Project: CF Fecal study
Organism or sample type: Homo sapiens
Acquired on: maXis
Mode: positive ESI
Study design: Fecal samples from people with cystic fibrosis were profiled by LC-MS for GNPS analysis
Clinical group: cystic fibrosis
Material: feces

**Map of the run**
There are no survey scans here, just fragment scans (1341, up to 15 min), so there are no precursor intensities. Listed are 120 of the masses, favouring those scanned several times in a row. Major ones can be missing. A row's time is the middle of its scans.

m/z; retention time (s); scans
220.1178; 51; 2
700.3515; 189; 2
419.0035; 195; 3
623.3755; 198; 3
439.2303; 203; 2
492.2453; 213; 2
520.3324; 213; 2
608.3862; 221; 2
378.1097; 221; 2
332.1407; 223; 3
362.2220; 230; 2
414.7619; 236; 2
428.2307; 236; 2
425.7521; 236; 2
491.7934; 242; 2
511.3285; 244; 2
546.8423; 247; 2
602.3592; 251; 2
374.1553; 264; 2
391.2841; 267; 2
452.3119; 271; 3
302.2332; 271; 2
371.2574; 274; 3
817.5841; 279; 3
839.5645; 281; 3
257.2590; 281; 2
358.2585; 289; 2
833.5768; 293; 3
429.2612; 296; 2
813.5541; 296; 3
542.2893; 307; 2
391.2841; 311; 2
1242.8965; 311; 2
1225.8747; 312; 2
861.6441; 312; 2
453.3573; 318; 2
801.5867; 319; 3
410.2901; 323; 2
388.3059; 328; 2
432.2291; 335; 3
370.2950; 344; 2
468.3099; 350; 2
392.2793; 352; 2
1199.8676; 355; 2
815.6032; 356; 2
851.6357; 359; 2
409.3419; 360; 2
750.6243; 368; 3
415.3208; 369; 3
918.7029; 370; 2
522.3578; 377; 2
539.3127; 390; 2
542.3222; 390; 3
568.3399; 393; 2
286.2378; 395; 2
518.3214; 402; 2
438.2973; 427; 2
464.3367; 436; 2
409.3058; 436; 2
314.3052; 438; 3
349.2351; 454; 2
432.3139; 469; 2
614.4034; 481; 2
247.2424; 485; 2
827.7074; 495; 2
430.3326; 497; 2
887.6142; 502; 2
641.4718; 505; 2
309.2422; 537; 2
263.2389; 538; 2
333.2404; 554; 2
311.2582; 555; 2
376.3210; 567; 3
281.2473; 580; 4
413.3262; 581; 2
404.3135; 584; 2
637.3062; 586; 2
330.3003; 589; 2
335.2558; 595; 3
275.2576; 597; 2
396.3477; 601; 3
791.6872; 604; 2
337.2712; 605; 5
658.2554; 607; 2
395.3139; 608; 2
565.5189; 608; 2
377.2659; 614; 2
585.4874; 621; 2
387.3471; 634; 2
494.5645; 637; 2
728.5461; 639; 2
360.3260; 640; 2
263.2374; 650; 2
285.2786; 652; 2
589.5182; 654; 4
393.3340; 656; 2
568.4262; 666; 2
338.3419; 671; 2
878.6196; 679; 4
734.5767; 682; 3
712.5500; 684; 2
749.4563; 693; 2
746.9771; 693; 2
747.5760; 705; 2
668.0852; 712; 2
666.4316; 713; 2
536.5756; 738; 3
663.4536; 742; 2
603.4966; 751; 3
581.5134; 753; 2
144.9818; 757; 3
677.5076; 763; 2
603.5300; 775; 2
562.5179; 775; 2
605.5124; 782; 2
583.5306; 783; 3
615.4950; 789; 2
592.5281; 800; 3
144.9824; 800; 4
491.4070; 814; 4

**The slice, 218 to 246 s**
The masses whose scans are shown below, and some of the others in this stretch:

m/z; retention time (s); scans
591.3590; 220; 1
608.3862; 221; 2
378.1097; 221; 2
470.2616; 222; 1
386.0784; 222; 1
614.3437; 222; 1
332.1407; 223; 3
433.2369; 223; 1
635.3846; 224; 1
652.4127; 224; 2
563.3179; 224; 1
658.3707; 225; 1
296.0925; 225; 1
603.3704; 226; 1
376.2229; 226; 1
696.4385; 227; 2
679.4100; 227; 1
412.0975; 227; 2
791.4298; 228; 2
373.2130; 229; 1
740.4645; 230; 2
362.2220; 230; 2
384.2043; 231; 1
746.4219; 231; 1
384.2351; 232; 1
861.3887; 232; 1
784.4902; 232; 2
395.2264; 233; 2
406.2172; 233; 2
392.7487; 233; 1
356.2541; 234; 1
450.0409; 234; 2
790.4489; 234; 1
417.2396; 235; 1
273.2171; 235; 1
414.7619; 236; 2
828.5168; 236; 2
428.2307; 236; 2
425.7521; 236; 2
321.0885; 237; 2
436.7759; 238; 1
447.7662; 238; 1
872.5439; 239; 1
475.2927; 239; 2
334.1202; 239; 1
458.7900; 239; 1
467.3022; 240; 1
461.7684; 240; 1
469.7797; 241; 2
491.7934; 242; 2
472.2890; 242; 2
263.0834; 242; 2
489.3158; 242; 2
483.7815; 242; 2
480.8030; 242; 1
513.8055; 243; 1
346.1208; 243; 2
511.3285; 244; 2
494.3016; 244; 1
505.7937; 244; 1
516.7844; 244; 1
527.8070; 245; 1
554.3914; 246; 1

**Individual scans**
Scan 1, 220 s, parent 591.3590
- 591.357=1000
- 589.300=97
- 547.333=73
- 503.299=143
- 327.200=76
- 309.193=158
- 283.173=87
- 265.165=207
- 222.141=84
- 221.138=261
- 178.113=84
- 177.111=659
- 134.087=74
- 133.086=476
Likely HO-PEG13-OH, OCCOCCOCCOCCOCCOCCOCCOCCOCCOCCOCCOCCOCCO (C26H54O14, [M+H]+). (p = 0.85). Likely class: Organooxygen compounds.
Candidates for C26H54O14 [M+H]+, with the chance of each:
- HO-PEG13-OH, OCCOCCOCCOCCOCCOCCOCCOCCOCCOCCOCCOCCOCCO 85%
- something else 15%
Annotated peaks:
- m/z 133.086 C6H13O3+ (piece *CCOCCOCCO)
- m/z 177.111 C8H17O4+ (piece *CCOCCOCCOCCO)
- m/z 221.138 C10H21O5+ (piece *CCOCCOCCOCCOCCO)
- m/z 265.165 C12H25O6+ (piece *CCOCCOCCOCCOCCOCCO)
- m/z 327.200 C14H31O8+ (piece *OCCOCCOCCOCCOCCOCCOCCO)
- m/z 547.333 C24H51O13+ loss of C2H4O
- m/z 591.357 C26H55O14+ precursor

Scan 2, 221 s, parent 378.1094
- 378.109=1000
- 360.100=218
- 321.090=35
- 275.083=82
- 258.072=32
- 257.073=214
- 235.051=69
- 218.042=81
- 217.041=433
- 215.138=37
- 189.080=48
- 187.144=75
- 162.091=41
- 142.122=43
C17H17FN3O6+; most likely C17H16FN3O6 as [M+H]+. No structure assigned. (p = 0.91). Likely class: Carboxylic acids and derivatives.
Candidates for C17H16FN3O6 [M+H]+, with the chance of each:
- O=C(O)CNC(=O)CNc1cc2c(cc1F)c(=O)c(C(=O)O)cn2C1CC1 (in silico) 11%
- something else 89%
Annotated peaks:
- m/z 162.091 C10H12NO+
- m/z 217.041 C11H6FN2O2+
- m/z 257.073 C14H10FN2O2+
- m/z 258.072 C9H12N3O6+
- m/z 275.083 C14H12FN2O3+
- m/z 360.100 C17H15FN3O5+ loss of H2O
- m/z 378.109 C17H17FN3O6+ precursor

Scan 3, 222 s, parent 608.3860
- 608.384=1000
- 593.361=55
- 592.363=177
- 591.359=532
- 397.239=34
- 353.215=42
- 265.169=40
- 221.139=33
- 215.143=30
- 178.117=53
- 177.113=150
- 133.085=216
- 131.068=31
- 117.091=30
Comes out with scan 1, and together they fit one molecule, C26H54O14, as [M+H]+ there and [M+NH4]+ here. Likely HO-PEG13-OH, OCCOCCOCCOCCOCCOCCOCCOCCOCCOCCOCCOCCOCCO (C26H54O14, [M+NH4]+). (p = 0.72).
Candidates for C26H54O14 [M+NH4]+, with the chance of each:
- HO-PEG13-OH, OCCOCCOCCOCCOCCOCCOCCOCCOCCOCCOCCOCCOCCO 72%
- something else 28%
Annotated peaks:
- m/z 117.091 C6H13O2+
- m/z 133.085 C6H13O3+ (piece *CCOCCOCCO)
- m/z 177.113 C8H17O4+ (piece *CCOCCOCCOCCO)
- m/z 215.143 C15H19O+
- m/z 221.139 C10H21O5+ (piece *CCOCCOCCOCCOCCO)
- m/z 591.359 C26H55O14+ loss of NH3
- m/z 608.384 C26H58NO14+ precursor

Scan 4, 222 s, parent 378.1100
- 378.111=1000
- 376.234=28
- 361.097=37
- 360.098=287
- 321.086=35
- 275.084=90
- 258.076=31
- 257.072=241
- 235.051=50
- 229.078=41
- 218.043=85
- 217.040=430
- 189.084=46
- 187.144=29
C17H17FN3O6+; most likely C17H16FN3O6 as [M+H]+. No structure assigned. (p = 0.92).
Candidates for C17H16FN3O6 [M+H]+, with the chance of each:
- O=C(O)CNC(=O)CNc1cc2c(cc1F)c(=O)c(C(=O)O)cn2C1CC1 (in silico) 11%
- something else 89%
Annotated peaks:
- m/z 229.078 C13H10FN2O+
- m/z 257.072 C14H10FN2O2+
- m/z 275.084 C14H12FN2O3+
- m/z 321.086 C15H14FN2O5+ loss of C2H3NO
- m/z 360.098 C17H15FN3O5+ loss of H2O
- m/z 378.111 C17H17FN3O6+ precursor

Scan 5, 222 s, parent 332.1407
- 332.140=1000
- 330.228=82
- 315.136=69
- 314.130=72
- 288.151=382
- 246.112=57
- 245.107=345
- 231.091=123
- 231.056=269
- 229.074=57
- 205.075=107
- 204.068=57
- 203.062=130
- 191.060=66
Composition C17H19FN3O3+; not identified further. (p = 1.00).
Annotated peaks:
- m/z 191.060 C10H8FN2O+
- m/z 203.062 C11H8FN2O+
- m/z 205.075 C14H9N2+
- m/z 229.074 C16H9N2+
- m/z 231.056 C12H8FN2O2+
- m/z 288.151 C16H19FN3O+ loss of CO2
- m/z 314.130 C17H17FN3O2+ loss of H2O
- m/z 315.136 C17H18FN3O2+•
- m/z 332.140 C17H19FN3O3+ precursor

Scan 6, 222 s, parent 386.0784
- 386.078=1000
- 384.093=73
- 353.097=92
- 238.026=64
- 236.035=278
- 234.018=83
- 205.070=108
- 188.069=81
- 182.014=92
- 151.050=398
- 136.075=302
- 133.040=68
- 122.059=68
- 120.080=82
C16H15F3N3O3S+; most likely C16H14F3N3O3S as [M+H]+. No structure assigned. (p = 0.92).
Candidates for C16H14F3N3O3S [M+H]+, with the chance of each:
- Cc1c(OCC(F)(F)F)ccnc1CS(=O)c1nc2ccc(O)cc2[nH]1 15%
- Cc1c(OCC(F)(F)F)ccnc1CSc1nc2c(O)cc(O)cc2[nH]1 (in silico) 8%
- something else 77%
Annotated peaks:
- m/z 120.080 C8H10N+
- m/z 133.040 C7H5N2O+
- m/z 136.075 C8H10NO+
- m/z 151.050 C7H7N2O2+
- m/z 188.069 C9H9F3N+
- m/z 236.035 C9H9F3NOS+
- m/z 238.026 C7H7F3N3OS+
- m/z 353.097 C16H14F3N3O3+•
- m/z 386.078 C16H15F3N3O3S+ precursor

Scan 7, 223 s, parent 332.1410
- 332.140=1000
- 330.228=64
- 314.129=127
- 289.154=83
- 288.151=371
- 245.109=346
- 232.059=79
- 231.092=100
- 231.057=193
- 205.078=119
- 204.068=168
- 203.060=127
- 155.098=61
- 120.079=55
C17H19FN3O3+; most likely C17H18FN3O3 as [M+H]+. No structure assigned. (p = 1.00).
Annotated peaks:
- m/z 155.098 C8H12FN2+
- m/z 205.078 C11H10FN2O+
- m/z 231.057 C12H8FN2O2+
- m/z 245.109 C14H14FN2O+ loss of C3H5NO2
- m/z 288.151 C16H19FN3O+ loss of CO2
- m/z 314.129 C17H17FN3O2+ loss of H2O
- m/z 332.140 C17H19FN3O3+ precursor

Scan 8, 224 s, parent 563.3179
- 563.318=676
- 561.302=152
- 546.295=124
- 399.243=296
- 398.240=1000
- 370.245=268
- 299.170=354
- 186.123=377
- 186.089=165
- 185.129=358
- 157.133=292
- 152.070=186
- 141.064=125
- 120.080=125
Low-mass fragments fit 120.080 C8H10N+.

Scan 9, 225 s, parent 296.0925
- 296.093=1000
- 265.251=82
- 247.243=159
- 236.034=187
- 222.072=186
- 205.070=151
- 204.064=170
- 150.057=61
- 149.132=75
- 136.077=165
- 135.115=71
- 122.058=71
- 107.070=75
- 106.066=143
Low-mass fragments fit 107.070 C4H11O3+, 106.066 C7H8N+. Candidate ion formulas, none certain: C12H19NNaO4S+ 0.09.

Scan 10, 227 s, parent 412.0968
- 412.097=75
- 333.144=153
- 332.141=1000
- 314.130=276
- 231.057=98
Likely sulfociprofloxacin, O=C(O)c1cn(C2CC2)c2cc(N3CCN(S(=O)(=O)O)CC3)c(F)cc2c1=O (C17H18FN3O6S, [M+H]+). (p = 0.77).
Candidates for C17H18FN3O6S [M+H]+, with the chance of each:
- sulfociprofloxacin, O=C(O)c1cn(C2CC2)c2cc(N3CCN(S(=O)(=O)O)CC3)c(F)cc2c1=O 77%
- something else 23%
Annotated peaks:
- m/z 231.057 C12H8FN2O2+
- m/z 314.130 C17H17FN3O2+ loss of H2O4S
- m/z 332.141 C17H19FN3O3+ (piece *N1CCN(c2cc3c(cc2F)c(=O)c(C(=O)O)cn3C2CC2)CC1)
- m/z 412.097 C17H19FN3O6S+ precursor

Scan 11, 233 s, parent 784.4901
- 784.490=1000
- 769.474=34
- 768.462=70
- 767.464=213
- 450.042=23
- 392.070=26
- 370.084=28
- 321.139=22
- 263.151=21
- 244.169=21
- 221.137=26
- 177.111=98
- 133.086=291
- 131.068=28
Composition C34H74NO18+; not identified further. (p = 0.95).
Annotated peaks:
- m/z 133.086 C6H13O3+
- m/z 177.111 C8H17O4+
- m/z 244.169 C16H22NO+
- m/z 767.464 C34H71O18+ loss of NH3
- m/z 768.462 C33H70NO18+ loss of CH4
- m/z 784.490 C34H74NO18+ precursor

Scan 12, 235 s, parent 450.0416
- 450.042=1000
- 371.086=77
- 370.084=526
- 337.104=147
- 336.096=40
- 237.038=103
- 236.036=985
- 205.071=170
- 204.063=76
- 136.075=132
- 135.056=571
Tentatively Cc1c(OCC(F)(F)F)ccnc1CSc1nc2ccc(OS(=O)(=O)O)cc2[nH]1 or a related isomer (C16H14F3N3O5S2, [M+H]+). (p = 0.52).
Candidates for C16H14F3N3O5S2 [M+H]+, with the chance of each:
- Cc1c(OCC(F)(F)F)ccnc1CSc1nc2ccc(OS(=O)(=O)O)cc2[nH]1 39%
- Cc1c(OCC(F)(F)F)ccnc1CSc1nc2c(OS(=O)(=O)O)cccc2[nH]1 29%
- something else 32%
Annotated peaks:
- m/z 136.075 C8H10NO+
- m/z 336.096 C16H13F3N3O2+
- m/z 337.104 C16H14F3N3O2+•
- m/z 370.084 C16H15F3N3O2S+ loss of SO3
- m/z 450.042 C16H15F3N3O5S2+ precursor

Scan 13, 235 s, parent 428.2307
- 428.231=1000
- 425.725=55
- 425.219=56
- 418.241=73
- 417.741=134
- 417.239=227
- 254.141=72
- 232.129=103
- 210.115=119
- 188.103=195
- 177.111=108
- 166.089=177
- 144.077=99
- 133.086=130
Low-mass fragments fit 133.086 C6H13O3+. Possible markers: 133.086 (polyethylene glycol unit).

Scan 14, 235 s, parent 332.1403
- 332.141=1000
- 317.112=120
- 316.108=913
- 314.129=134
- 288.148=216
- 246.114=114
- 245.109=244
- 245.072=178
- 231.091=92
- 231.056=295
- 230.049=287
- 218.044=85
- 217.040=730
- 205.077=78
C17H19FN3O3+; most likely C17H18FN3O3 as [M+H]+. No structure assigned. (p = 0.97). Likely class: Quinolines and derivatives.
Annotated peaks:
- m/z 217.040 C11H6FN2O2+
- m/z 230.049 C12H7FN2O2+•
- m/z 231.056 C12H8FN2O2+
- m/z 231.091 C16H11N2+
- m/z 245.072 C13H10FN2O2+ loss of C4H9NO
- m/z 245.109 C14H14FN2O+ loss of C3H5NO2
- m/z 314.129 C17H17FN3O2+ loss of H2O
- m/z 316.108 C16H15FN3O3+ loss of CH4
- m/z 332.141 C17H19FN3O3+ precursor

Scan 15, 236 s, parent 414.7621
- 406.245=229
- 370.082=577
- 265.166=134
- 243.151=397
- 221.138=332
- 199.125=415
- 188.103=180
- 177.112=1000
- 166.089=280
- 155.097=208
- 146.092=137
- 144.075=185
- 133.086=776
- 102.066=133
No annotation.

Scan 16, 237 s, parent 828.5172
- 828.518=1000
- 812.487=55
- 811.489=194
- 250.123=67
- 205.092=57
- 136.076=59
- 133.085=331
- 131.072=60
Tentative composition C36H78NO19+. A better scan would help confirm this. (p = 0.74).
Annotated peaks:
- m/z 250.123 C17H16NO+
- m/z 811.489 C36H75O19+ loss of NH3
- m/z 812.487 C35H74NO19+ loss of CH4
- m/z 828.518 C36H78NO19+ precursor

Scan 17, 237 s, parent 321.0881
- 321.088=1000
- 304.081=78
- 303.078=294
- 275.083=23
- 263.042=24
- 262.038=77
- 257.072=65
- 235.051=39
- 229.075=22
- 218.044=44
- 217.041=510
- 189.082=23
Reads as metal adduct ion. (p = 0.70)

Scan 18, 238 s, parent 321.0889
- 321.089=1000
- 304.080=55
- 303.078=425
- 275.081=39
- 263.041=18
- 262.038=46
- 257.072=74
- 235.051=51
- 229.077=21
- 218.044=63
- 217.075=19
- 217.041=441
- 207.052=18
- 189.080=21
Reads as metal adduct ion. (p = 0.70)

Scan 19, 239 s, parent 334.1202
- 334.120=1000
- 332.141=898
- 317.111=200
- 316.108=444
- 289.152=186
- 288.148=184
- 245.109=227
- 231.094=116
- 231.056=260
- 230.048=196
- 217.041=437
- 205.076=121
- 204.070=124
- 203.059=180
C16H17FN3O4+; most likely C16H16FN3O4 as [M+H]+. No structure assigned. (p = 0.90).
Candidates for C16H16FN3O4 [M+H]+, with the chance of each:
- O=CNCCNc1cc2c(cc1F)c(=O)c(C(=O)O)cn2C1CC1 (in silico) 17%
- CC1COc2c(N3CC(N)C3)c(F)cc3c(=O)c(C(=O)O)cn1c23 8%
- something else 75%
Annotated peaks:
- m/z 204.070 C11H9FN2O+•
- m/z 217.041 C11H6FN2O2+
- m/z 245.109 C14H14FN2O+ loss of C2H3NO3
- m/z 316.108 C16H15FN3O3+ loss of H2O
- m/z 334.120 C16H17FN3O4+ precursor

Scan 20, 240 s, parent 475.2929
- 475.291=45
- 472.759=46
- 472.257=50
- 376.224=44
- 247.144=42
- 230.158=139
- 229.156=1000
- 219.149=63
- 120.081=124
C25H39N4O5+; most likely C25H38N4O5 as [M+H]+. No structure assigned. (p = 0.99).
Candidates for C25H38N4O5 [M+H]+, with the chance of each:
- CCC(C)C(NC(=O)C1CCCN1C(=O)C(Cc1ccccc1)NC(=O)C(N)C(C)C)C(=O)O (in silico) 12%
- CC(C)CC(NC(=O)C1CCCN1C(=O)C(Cc1ccccc1)NC(=O)C(N)C(C)C)C(=O)O (in silico) 5%
- something else 83%
Annotated peaks:
- m/z 120.081 C8H10N+
- m/z 219.149 C13H19N2O+
- m/z 229.156 C11H21N2O3+
- m/z 247.144 C14H19N2O2+
- m/z 475.291 C25H39N4O5+ precursor

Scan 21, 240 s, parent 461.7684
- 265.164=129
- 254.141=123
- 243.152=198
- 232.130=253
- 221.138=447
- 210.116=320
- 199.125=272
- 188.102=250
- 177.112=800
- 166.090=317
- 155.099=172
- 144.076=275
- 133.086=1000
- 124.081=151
Low-mass fragments fit 144.076 C5H10N3O2+.

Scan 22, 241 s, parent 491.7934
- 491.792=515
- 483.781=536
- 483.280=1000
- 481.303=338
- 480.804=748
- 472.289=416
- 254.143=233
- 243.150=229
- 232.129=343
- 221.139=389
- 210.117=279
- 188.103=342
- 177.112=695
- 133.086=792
Low-mass fragments fit 133.086 C6H13O3+. Possible markers: 133.086 (polyethylene glycol unit).

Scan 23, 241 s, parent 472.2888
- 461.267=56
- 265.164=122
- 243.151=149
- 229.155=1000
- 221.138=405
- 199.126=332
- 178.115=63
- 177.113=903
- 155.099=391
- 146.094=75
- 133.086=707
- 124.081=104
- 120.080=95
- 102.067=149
Low-mass fragments fit 133.086 C6H13O3+, 120.080 C8H10N+. Possible markers: 133.086 (polyethylene glycol unit).

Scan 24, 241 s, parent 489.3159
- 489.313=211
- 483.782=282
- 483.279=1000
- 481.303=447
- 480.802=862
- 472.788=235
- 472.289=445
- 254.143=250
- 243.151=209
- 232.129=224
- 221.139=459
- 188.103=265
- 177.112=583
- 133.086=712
Losses from the precursor: NH3 to 472.289. Low-mass fragments fit 133.086 C6H13O3+. Possible markers: 133.086 (polyethylene glycol unit).

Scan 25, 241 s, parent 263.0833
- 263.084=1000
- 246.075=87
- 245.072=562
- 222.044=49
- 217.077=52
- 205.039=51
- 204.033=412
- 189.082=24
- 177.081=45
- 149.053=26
C13H12FN2O3+; most likely C13H11FN2O3 as [M+H]+. No structure assigned. (p = 1.00).
Candidates for C13H11FN2O3 [M+H]+, with the chance of each:
- Nc1cc2c(cc1F)c(=O)c(C(=O)O)cn2C1CC1 38%
- something else 62%
Annotated peaks:
- m/z 177.081 C10H10FN2+ loss of C3H2O3
- m/z 189.082 C11H10FN2+ loss of C2H2O3
- m/z 204.033 C10H5FN2O2+•
- m/z 217.077 C12H10FN2O+ loss of CH2O2
- m/z 245.072 C13H10FN2O2+ loss of H2O
- m/z 263.084 C13H12FN2O3+ precursor

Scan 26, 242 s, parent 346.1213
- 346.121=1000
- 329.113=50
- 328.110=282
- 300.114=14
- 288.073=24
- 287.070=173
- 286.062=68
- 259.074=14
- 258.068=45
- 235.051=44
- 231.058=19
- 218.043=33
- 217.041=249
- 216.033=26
Likely 3-oxociprofloxacin, O=C1CN(c2cc3c(cc2F)c(=O)c(C(=O)O)cn3C2CC2)CCN1 (C17H16FN3O4, [M+H]+). (p = 0.72).
Candidates for C17H16FN3O4 [M+H]+, with the chance of each:
- 3-oxociprofloxacin, O=C1CN(c2cc3c(cc2F)c(=O)c(C(=O)O)cn3C2CC2)CCN1 72%
- something else 28%
Annotated peaks:
- m/z 217.041 C11H6FN2O2+
- m/z 258.068 C13H9FN3O2+ loss of C4H8O2
- m/z 286.062 C14H9FN3O3+ loss of C3H8O
- m/z 300.114 C16H15FN3O2+ loss of CH2O2
- m/z 328.110 C17H15FN3O3+ loss of H2O
- m/z 346.121 C17H17FN3O4+ precursor

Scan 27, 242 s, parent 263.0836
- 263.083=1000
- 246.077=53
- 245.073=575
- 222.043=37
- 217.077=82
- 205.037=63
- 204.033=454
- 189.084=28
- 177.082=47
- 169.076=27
C13H12FN2O3+; most likely C13H11FN2O3 as [M+H]+. No structure assigned. (p = 0.99).
Candidates for C13H11FN2O3 [M+H]+, with the chance of each:
- Nc1cc2c(cc1F)c(=O)c(C(=O)O)cn2C1CC1 38%
- something else 62%
Annotated peaks:
- m/z 177.082 C10H10FN2+ loss of C3H2O3
- m/z 204.033 C10H5FN2O2+•
- m/z 217.077 C12H10FN2O+ loss of CH2O2
- m/z 245.073 C13H10FN2O2+ loss of H2O
- m/z 263.083 C13H12FN2O3+ precursor

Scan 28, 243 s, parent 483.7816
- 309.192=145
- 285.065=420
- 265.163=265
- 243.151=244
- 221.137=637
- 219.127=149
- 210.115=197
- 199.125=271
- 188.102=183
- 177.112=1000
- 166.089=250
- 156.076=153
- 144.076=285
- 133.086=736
Low-mass fragments fit 156.076 C6H10N3O2+, 144.076 C5H10N3O2+, 133.086 C6H13O3+. Possible markers: 133.086 (polyethylene glycol unit).

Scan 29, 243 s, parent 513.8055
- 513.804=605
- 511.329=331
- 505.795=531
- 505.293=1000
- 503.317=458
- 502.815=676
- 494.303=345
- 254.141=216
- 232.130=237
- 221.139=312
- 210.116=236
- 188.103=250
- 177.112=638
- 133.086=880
No annotation.

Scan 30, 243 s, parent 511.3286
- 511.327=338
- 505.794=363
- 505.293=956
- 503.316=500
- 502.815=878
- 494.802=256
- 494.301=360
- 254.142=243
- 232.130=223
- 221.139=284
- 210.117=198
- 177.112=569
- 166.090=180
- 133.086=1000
Losses from the precursor: NH3 to 494.301. Low-mass fragments fit 133.086 C6H13O3+. Possible markers: 133.086 (polyethylene glycol unit).

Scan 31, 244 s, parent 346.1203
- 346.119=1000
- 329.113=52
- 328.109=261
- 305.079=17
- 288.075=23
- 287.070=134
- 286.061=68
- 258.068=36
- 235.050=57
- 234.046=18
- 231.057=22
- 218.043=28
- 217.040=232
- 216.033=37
Likely 3-oxociprofloxacin, O=C1CN(c2cc3c(cc2F)c(=O)c(C(=O)O)cn3C2CC2)CCN1 (C17H16FN3O4, [M+H]+). (p = 0.71).
Candidates for C17H16FN3O4 [M+H]+, with the chance of each:
- 3-oxociprofloxacin, O=C1CN(c2cc3c(cc2F)c(=O)c(C(=O)O)cn3C2CC2)CCN1 71%
- something else 29%
Annotated peaks:
- m/z 231.057 C12H8FN2O2+
- m/z 258.068 C13H9FN3O2+ loss of C4H8O2
- m/z 286.061 C14H9FN3O3+ loss of C3H8O
- m/z 328.109 C17H15FN3O3+ loss of H2O
- m/z 346.119 C17H17FN3O4+ precursor

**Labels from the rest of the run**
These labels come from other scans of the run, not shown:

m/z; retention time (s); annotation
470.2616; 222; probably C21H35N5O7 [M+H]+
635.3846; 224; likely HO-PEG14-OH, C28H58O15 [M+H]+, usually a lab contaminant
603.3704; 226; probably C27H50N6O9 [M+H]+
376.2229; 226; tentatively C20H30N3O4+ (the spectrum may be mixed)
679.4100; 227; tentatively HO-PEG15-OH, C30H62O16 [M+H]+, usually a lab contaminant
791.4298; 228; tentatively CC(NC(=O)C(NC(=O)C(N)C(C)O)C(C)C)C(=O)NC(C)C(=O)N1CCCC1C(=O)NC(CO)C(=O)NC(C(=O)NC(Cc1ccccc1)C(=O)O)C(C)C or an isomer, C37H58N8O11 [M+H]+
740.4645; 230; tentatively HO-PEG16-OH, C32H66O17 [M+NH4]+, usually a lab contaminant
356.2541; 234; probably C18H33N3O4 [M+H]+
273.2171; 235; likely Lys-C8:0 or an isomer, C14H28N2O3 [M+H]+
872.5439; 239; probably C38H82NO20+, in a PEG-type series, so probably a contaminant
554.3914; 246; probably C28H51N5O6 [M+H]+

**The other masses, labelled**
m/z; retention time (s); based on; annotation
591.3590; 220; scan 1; likely HO-PEG13-OH, C26H54O14 [M+H]+, usually a lab contaminant
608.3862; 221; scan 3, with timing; probably [M+NH4]+ of the molecule that gives 591.3590 (likely HO-PEG13-OH), usually a lab contaminant
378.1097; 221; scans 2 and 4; probably C17H16FN3O6 [M+H]+
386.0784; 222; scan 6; probably C16H14F3N3O3S [M+H]+
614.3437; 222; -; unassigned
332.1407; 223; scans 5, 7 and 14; probably C17H18FN3O3 [M+H]+
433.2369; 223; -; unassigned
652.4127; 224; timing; probably [M+NH4]+ of the molecule that gives 635.3846 (likely HO-PEG14-OH), usually a lab contaminant
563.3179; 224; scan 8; unassigned
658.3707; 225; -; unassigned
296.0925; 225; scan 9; unassigned
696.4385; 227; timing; probably [M+NH4]+ of the molecule that gives 679.4100 (tentatively HO-PEG15-OH), usually a lab contaminant
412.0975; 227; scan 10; likely sulfociprofloxacin, C17H18FN3O6S [M+H]+
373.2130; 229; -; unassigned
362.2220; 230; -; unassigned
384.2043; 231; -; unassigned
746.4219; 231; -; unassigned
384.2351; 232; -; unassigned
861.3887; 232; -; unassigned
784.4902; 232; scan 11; C34H74NO18+, in a PEG-type series, so probably a contaminant
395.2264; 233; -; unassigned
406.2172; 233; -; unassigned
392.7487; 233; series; probably a PEG-type polymer or detergent, in a series 44.026 Da apart in neutral mass
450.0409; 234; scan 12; tentatively Cc1c(OCC(F)(F)F)ccnc1CSc1nc2ccc(OS(=O)(=O)O)cc2[nH]1 or an isomer, C16H14F3N3O5S2 [M+H]+
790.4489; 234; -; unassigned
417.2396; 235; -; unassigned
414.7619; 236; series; probably a PEG-type polymer or detergent, in a series 44.026 Da apart in neutral mass
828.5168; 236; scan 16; tentatively C36H78NO19+, in a PEG-type series, so probably a contaminant
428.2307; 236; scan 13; unassigned
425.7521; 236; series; probably a PEG-type polymer or detergent, in a series 44.026 Da apart in neutral mass
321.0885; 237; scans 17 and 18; probably a metal adduct ion
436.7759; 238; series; probably a PEG-type polymer or detergent, in a series 44.026 Da apart in neutral mass
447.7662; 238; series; probably a PEG-type polymer or detergent, in a series 44.026 Da apart in neutral mass
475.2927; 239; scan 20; probably C25H38N4O5 [M+H]+
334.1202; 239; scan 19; probably C16H16FN3O4 [M+H]+
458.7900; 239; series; probably a PEG-type polymer or detergent, in a series 44.026 Da apart in neutral mass
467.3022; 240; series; probably a PEG-type polymer or detergent, in a series 44.026 Da apart in neutral mass
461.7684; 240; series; probably a PEG-type polymer or detergent, in a series 44.026 Da apart in neutral mass
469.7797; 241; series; probably a PEG-type polymer or detergent, in a series 44.026 Da apart in neutral mass
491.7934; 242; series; probably a PEG-type polymer or detergent, in a series 44.026 Da apart in neutral mass
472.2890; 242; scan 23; unassigned
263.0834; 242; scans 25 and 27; probably C13H11FN2O3 [M+H]+
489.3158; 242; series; probably a PEG-type polymer or detergent, in a series 44.026 Da apart in neutral mass
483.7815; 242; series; probably a PEG-type polymer or detergent, in a series 44.026 Da apart in neutral mass
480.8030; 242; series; probably a PEG-type polymer or detergent, in a series 44.026 Da apart in neutral mass
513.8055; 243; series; probably a PEG-type polymer or detergent, in a series 44.026 Da apart in neutral mass
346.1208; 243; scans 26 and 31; likely 3-oxociprofloxacin, C17H16FN3O4 [M+H]+
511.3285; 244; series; probably a PEG-type polymer or detergent, in a series 44.026 Da apart in neutral mass
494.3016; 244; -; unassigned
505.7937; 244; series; probably a PEG-type polymer or detergent, in a series 44.026 Da apart in neutral mass
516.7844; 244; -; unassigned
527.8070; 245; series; probably a PEG-type polymer or detergent, in a series 44.026 Da apart in neutral mass

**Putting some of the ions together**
- At 220 s, 2 masses probably come from one molecule, likely HO-PEG13-OH (C26H54O14), usually a lab contaminant: 591.3590 [M+H]+ and 608.3862 [M+NH4]+.
- At 224 s, 2 masses probably come from one molecule, likely HO-PEG14-OH (C28H58O15), usually a lab contaminant: 635.3846 [M+H]+ and 652.4127 [M+NH4]+.
- At 227 s, 2 masses probably come from one molecule, tentatively HO-PEG15-OH (C30H62O16), usually a lab contaminant: 679.4100 [M+H]+ and 696.4385 [M+NH4]+.